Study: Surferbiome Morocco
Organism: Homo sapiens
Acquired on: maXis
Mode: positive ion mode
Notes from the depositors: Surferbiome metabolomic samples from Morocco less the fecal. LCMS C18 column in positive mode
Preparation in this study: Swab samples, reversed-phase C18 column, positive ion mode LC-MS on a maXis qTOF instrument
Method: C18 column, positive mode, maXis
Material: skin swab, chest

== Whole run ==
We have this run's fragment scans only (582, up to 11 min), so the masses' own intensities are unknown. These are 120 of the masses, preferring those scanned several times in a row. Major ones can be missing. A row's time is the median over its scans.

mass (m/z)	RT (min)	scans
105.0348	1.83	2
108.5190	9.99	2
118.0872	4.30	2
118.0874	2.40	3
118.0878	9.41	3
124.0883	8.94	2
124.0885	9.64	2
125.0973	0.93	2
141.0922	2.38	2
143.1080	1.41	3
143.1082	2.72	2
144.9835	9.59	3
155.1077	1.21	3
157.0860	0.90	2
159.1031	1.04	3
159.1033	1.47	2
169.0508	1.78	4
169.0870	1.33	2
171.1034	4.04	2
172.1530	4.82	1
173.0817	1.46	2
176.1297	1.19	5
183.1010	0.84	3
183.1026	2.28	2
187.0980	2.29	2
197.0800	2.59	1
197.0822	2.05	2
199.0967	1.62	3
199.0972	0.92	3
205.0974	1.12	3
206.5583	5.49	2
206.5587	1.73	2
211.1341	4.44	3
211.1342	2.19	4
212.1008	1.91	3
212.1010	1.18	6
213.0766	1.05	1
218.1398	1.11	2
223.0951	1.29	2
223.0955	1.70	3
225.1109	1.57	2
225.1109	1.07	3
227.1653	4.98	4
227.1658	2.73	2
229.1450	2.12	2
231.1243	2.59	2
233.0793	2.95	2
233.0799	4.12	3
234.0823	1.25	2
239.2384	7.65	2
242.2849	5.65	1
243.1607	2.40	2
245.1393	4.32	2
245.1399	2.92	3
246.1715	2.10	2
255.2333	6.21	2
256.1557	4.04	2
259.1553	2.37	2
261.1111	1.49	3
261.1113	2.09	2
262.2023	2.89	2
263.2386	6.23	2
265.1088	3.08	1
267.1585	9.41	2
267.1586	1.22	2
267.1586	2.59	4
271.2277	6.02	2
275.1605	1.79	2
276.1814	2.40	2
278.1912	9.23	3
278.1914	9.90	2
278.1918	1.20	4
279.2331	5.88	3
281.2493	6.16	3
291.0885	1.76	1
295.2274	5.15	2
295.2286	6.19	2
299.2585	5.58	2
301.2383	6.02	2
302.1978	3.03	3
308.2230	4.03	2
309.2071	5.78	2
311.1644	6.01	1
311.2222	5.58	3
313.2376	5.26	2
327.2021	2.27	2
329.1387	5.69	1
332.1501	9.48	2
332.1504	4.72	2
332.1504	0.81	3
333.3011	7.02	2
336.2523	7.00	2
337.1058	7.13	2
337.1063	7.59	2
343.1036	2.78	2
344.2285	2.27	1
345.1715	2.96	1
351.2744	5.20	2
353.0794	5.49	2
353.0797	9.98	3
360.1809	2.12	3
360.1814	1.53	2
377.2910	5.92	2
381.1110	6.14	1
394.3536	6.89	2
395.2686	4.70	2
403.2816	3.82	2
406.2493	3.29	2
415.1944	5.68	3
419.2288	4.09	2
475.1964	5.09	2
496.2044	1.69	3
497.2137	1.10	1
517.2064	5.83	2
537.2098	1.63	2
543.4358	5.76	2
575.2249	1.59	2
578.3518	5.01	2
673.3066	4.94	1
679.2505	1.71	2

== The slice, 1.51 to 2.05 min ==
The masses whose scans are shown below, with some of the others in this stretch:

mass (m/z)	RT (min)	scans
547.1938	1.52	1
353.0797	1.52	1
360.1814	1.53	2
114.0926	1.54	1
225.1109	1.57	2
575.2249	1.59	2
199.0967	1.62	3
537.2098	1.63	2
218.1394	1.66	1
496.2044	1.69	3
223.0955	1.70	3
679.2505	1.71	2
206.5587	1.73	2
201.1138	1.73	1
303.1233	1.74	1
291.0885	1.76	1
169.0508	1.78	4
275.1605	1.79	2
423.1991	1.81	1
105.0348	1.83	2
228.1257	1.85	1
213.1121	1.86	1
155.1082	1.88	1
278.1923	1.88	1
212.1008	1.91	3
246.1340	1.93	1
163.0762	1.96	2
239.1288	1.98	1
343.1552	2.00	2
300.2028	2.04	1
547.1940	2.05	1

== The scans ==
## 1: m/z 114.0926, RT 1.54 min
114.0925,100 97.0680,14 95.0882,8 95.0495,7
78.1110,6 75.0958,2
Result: Tentative composition C6H12NO+.

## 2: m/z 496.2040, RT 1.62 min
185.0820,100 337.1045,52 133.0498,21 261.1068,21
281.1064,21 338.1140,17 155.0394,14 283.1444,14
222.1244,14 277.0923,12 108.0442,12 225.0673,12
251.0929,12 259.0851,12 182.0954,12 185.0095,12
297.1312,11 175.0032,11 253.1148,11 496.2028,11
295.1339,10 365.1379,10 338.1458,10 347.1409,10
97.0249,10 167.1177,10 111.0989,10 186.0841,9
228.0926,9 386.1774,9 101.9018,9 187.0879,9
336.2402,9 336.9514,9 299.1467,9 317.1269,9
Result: Tentative composition C20H34NO13+. A better scan would help confirm this. Confidence 0.84.

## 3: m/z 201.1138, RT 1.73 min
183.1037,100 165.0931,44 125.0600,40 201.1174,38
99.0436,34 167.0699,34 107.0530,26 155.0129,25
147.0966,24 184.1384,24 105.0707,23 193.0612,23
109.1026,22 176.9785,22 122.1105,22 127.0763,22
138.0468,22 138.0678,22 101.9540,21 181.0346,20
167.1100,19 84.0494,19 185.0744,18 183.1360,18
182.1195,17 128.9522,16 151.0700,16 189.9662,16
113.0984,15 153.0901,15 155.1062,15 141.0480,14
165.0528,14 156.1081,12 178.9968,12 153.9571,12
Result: Composition C10H17O4+; not identified further.

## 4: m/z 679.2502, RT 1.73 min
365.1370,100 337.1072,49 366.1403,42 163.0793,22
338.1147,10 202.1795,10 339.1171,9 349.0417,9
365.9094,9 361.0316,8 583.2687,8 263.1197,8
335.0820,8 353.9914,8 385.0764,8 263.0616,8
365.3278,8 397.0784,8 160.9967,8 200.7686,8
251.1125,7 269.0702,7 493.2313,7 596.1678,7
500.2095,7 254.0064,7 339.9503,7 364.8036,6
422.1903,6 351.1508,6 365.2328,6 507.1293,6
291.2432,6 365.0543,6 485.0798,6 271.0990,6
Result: Tentative composition C35H35N8O5S+. Confidence 0.58.
Chance of each structure for C35H34N8O5S [M+H]+: [C-]#[N+]C(=Cc1cc2c(s1)-c1ccc(N(C)CCOC(=O)NCc3ccc(COc4nc(N)nc5nc[nH]c45)cc3)cc1C2(C)C)C(=O)OC, p=20% | COC(=O)C(C#N)=Cc1cc2c(s1)-c1ccc(N(C)CCOC(=O)NCc3ccc(COc4nc(N)nc5nc[nH]c45)cc3)cc1C2(C)C, p=12% | something else, p=68%

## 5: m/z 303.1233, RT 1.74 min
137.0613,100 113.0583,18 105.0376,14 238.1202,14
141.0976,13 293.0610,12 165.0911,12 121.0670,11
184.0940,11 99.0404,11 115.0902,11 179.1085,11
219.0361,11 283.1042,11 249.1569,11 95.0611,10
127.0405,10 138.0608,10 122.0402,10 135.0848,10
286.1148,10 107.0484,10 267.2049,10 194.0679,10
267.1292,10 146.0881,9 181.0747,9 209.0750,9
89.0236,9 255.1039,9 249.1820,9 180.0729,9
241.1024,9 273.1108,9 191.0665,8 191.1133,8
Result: Tentative composition C17H19O5+. A better scan would help confirm this.

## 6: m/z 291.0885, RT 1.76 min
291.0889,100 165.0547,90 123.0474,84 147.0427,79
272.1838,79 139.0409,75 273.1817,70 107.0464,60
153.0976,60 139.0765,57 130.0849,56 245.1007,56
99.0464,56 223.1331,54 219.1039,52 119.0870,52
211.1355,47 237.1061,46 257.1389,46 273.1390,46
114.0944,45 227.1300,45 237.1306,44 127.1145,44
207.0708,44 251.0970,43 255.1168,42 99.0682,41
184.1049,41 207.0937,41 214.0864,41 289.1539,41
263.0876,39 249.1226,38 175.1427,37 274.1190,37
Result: Tentative composition C15H15O6+. Much of the strong signal is not assigned to this ion.

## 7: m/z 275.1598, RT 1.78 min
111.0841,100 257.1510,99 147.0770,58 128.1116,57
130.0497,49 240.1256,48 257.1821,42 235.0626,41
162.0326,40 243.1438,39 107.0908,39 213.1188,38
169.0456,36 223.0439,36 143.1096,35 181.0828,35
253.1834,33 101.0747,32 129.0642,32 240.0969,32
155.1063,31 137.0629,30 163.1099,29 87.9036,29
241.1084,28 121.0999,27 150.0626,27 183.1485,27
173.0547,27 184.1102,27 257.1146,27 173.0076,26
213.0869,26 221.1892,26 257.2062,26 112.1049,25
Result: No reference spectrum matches. No confident formula. Losses from the precursor: H2O to 257.1510.

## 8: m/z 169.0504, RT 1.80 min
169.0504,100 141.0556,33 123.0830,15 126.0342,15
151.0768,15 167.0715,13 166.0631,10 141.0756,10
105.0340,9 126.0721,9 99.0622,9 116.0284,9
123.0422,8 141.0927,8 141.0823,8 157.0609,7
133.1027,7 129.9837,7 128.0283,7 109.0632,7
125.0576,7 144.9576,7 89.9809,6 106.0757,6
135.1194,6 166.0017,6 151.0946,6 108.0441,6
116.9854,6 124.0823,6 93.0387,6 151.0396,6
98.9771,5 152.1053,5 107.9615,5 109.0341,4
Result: Assigned product ions: 151.0396 C8H7O3+, 141.0556 C7H9O3+, 105.0340 C7H5O+. Tentative composition C8H9O4+.

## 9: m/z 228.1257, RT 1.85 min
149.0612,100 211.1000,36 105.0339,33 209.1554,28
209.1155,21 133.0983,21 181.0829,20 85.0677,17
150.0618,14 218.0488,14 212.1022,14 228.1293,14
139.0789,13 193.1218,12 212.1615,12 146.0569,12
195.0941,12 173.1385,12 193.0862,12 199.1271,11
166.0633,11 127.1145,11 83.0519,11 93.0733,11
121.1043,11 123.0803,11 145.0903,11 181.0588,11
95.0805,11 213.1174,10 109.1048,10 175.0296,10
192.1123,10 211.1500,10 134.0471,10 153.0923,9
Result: Tentative composition C11H18NO4+. A better scan would help confirm this.

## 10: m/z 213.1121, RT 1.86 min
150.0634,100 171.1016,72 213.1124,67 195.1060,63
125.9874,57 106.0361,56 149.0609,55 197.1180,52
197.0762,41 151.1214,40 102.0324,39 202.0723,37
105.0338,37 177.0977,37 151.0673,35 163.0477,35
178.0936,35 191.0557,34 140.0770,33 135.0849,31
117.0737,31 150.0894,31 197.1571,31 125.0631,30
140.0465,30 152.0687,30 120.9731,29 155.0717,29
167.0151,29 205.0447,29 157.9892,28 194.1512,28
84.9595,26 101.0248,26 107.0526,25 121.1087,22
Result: Tentative composition C11H17O4+. A better scan would help confirm this. Much of the strong signal is not assigned to this ion.

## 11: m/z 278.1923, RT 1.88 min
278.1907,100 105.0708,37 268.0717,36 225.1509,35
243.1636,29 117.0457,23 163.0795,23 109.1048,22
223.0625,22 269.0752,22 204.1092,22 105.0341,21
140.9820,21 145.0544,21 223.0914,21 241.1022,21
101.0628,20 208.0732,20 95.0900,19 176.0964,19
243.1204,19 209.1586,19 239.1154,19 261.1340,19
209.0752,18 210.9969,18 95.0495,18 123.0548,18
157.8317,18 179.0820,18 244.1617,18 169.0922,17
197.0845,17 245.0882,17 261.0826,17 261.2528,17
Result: Tentative composition C20H24N+. A better scan would help confirm this. Much of the strong signal is not assigned to this ion.

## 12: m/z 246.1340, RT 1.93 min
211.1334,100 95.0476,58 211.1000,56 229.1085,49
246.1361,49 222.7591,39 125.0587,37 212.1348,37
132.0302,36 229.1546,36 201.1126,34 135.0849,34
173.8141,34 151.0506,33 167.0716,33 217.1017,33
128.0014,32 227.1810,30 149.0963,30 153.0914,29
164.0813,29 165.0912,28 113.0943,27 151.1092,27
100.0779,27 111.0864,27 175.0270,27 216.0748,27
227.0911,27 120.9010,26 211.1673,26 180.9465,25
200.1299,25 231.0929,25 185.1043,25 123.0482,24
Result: Tentative composition C11H20NO5+. A better scan would help confirm this. Much of the strong signal is not assigned to this ion.

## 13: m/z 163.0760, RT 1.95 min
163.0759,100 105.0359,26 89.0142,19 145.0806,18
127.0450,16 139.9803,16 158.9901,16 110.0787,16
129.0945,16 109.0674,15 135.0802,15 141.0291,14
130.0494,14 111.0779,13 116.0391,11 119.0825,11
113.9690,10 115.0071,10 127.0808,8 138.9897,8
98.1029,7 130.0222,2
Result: Tentative composition C10H11O2+. A better scan would help confirm this.

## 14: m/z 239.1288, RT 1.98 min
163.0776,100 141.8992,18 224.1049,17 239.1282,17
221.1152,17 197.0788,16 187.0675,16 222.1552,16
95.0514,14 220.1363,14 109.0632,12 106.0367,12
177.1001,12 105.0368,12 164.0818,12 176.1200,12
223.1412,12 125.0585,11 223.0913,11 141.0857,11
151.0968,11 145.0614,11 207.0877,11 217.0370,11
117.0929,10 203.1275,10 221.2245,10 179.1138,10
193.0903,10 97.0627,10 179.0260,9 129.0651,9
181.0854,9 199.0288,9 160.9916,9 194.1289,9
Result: Tentative composition C13H19O4+.

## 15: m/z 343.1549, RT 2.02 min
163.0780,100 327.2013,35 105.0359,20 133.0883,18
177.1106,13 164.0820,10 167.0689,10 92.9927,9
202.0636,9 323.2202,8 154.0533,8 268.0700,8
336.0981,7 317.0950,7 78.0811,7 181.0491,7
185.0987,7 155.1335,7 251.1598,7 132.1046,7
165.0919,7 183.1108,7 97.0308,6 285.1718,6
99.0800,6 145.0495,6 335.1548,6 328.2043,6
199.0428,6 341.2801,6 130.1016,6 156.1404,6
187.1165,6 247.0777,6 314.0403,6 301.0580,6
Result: [M+H]+ of C20H22O5; probably Di(propylene glycol) dibenzoate, CC(COCC(C)OC(=O)c1ccccc1)OC(=O)c1ccccc1 or a near isomer. Confidence 0.75.
Chance of each structure for C20H22O5 [M+H]+: Di(propylene glycol) dibenzoate, CC(COCC(C)OC(=O)c1ccccc1)OC(=O)c1ccccc1, p=43% | 3-(3-benzoyloxypropoxy)propyl benzoate, O=C(OCCCOCCCOC(=O)c1ccccc1)c1ccccc1, p=7% | 2-(2-benzoyloxypropoxy)propyl benzoate, CC(COC(=O)c1ccccc1)OCC(C)OC(=O)c1ccccc1, p=6% | something else, p=44%

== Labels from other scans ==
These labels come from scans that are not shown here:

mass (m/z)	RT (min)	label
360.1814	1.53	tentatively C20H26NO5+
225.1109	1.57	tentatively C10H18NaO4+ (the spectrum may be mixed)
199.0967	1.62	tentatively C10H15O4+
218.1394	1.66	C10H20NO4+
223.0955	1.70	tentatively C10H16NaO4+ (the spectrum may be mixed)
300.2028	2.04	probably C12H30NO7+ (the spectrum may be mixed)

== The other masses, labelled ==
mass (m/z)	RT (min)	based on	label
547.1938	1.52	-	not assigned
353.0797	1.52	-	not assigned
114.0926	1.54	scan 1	tentatively C6H12NO+
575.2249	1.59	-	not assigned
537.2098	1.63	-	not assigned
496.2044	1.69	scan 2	tentatively C20H34NO13+
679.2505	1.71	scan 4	tentatively C35H35N8O5S+
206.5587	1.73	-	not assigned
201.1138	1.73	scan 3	probably C10H17O4+
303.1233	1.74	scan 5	tentatively C17H19O5+
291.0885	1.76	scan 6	tentatively C15H15O6+ (the spectrum may be mixed)
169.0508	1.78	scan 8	tentatively C8H9O4+
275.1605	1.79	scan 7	not assigned
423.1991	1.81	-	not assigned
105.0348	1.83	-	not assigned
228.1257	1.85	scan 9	tentatively C11H18NO4+
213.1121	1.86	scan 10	tentatively C11H17O4+ (the spectrum may be mixed)
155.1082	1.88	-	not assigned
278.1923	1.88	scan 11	tentatively C20H24N+ (the spectrum may be mixed)
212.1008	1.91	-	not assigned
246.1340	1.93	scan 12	tentatively C11H20NO5+ (the spectrum may be mixed)
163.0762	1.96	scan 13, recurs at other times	tentatively C10H11O2+ (perhaps background, or a peak's tail)
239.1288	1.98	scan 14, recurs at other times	tentatively C13H19O4+ (perhaps background, or a peak's tail)
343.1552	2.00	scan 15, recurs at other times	likely Di(propylene glycol) dibenzoate or an isomer, C20H22O5 [M+H]+, usually a lab contaminant (perhaps background, or a peak's tail)
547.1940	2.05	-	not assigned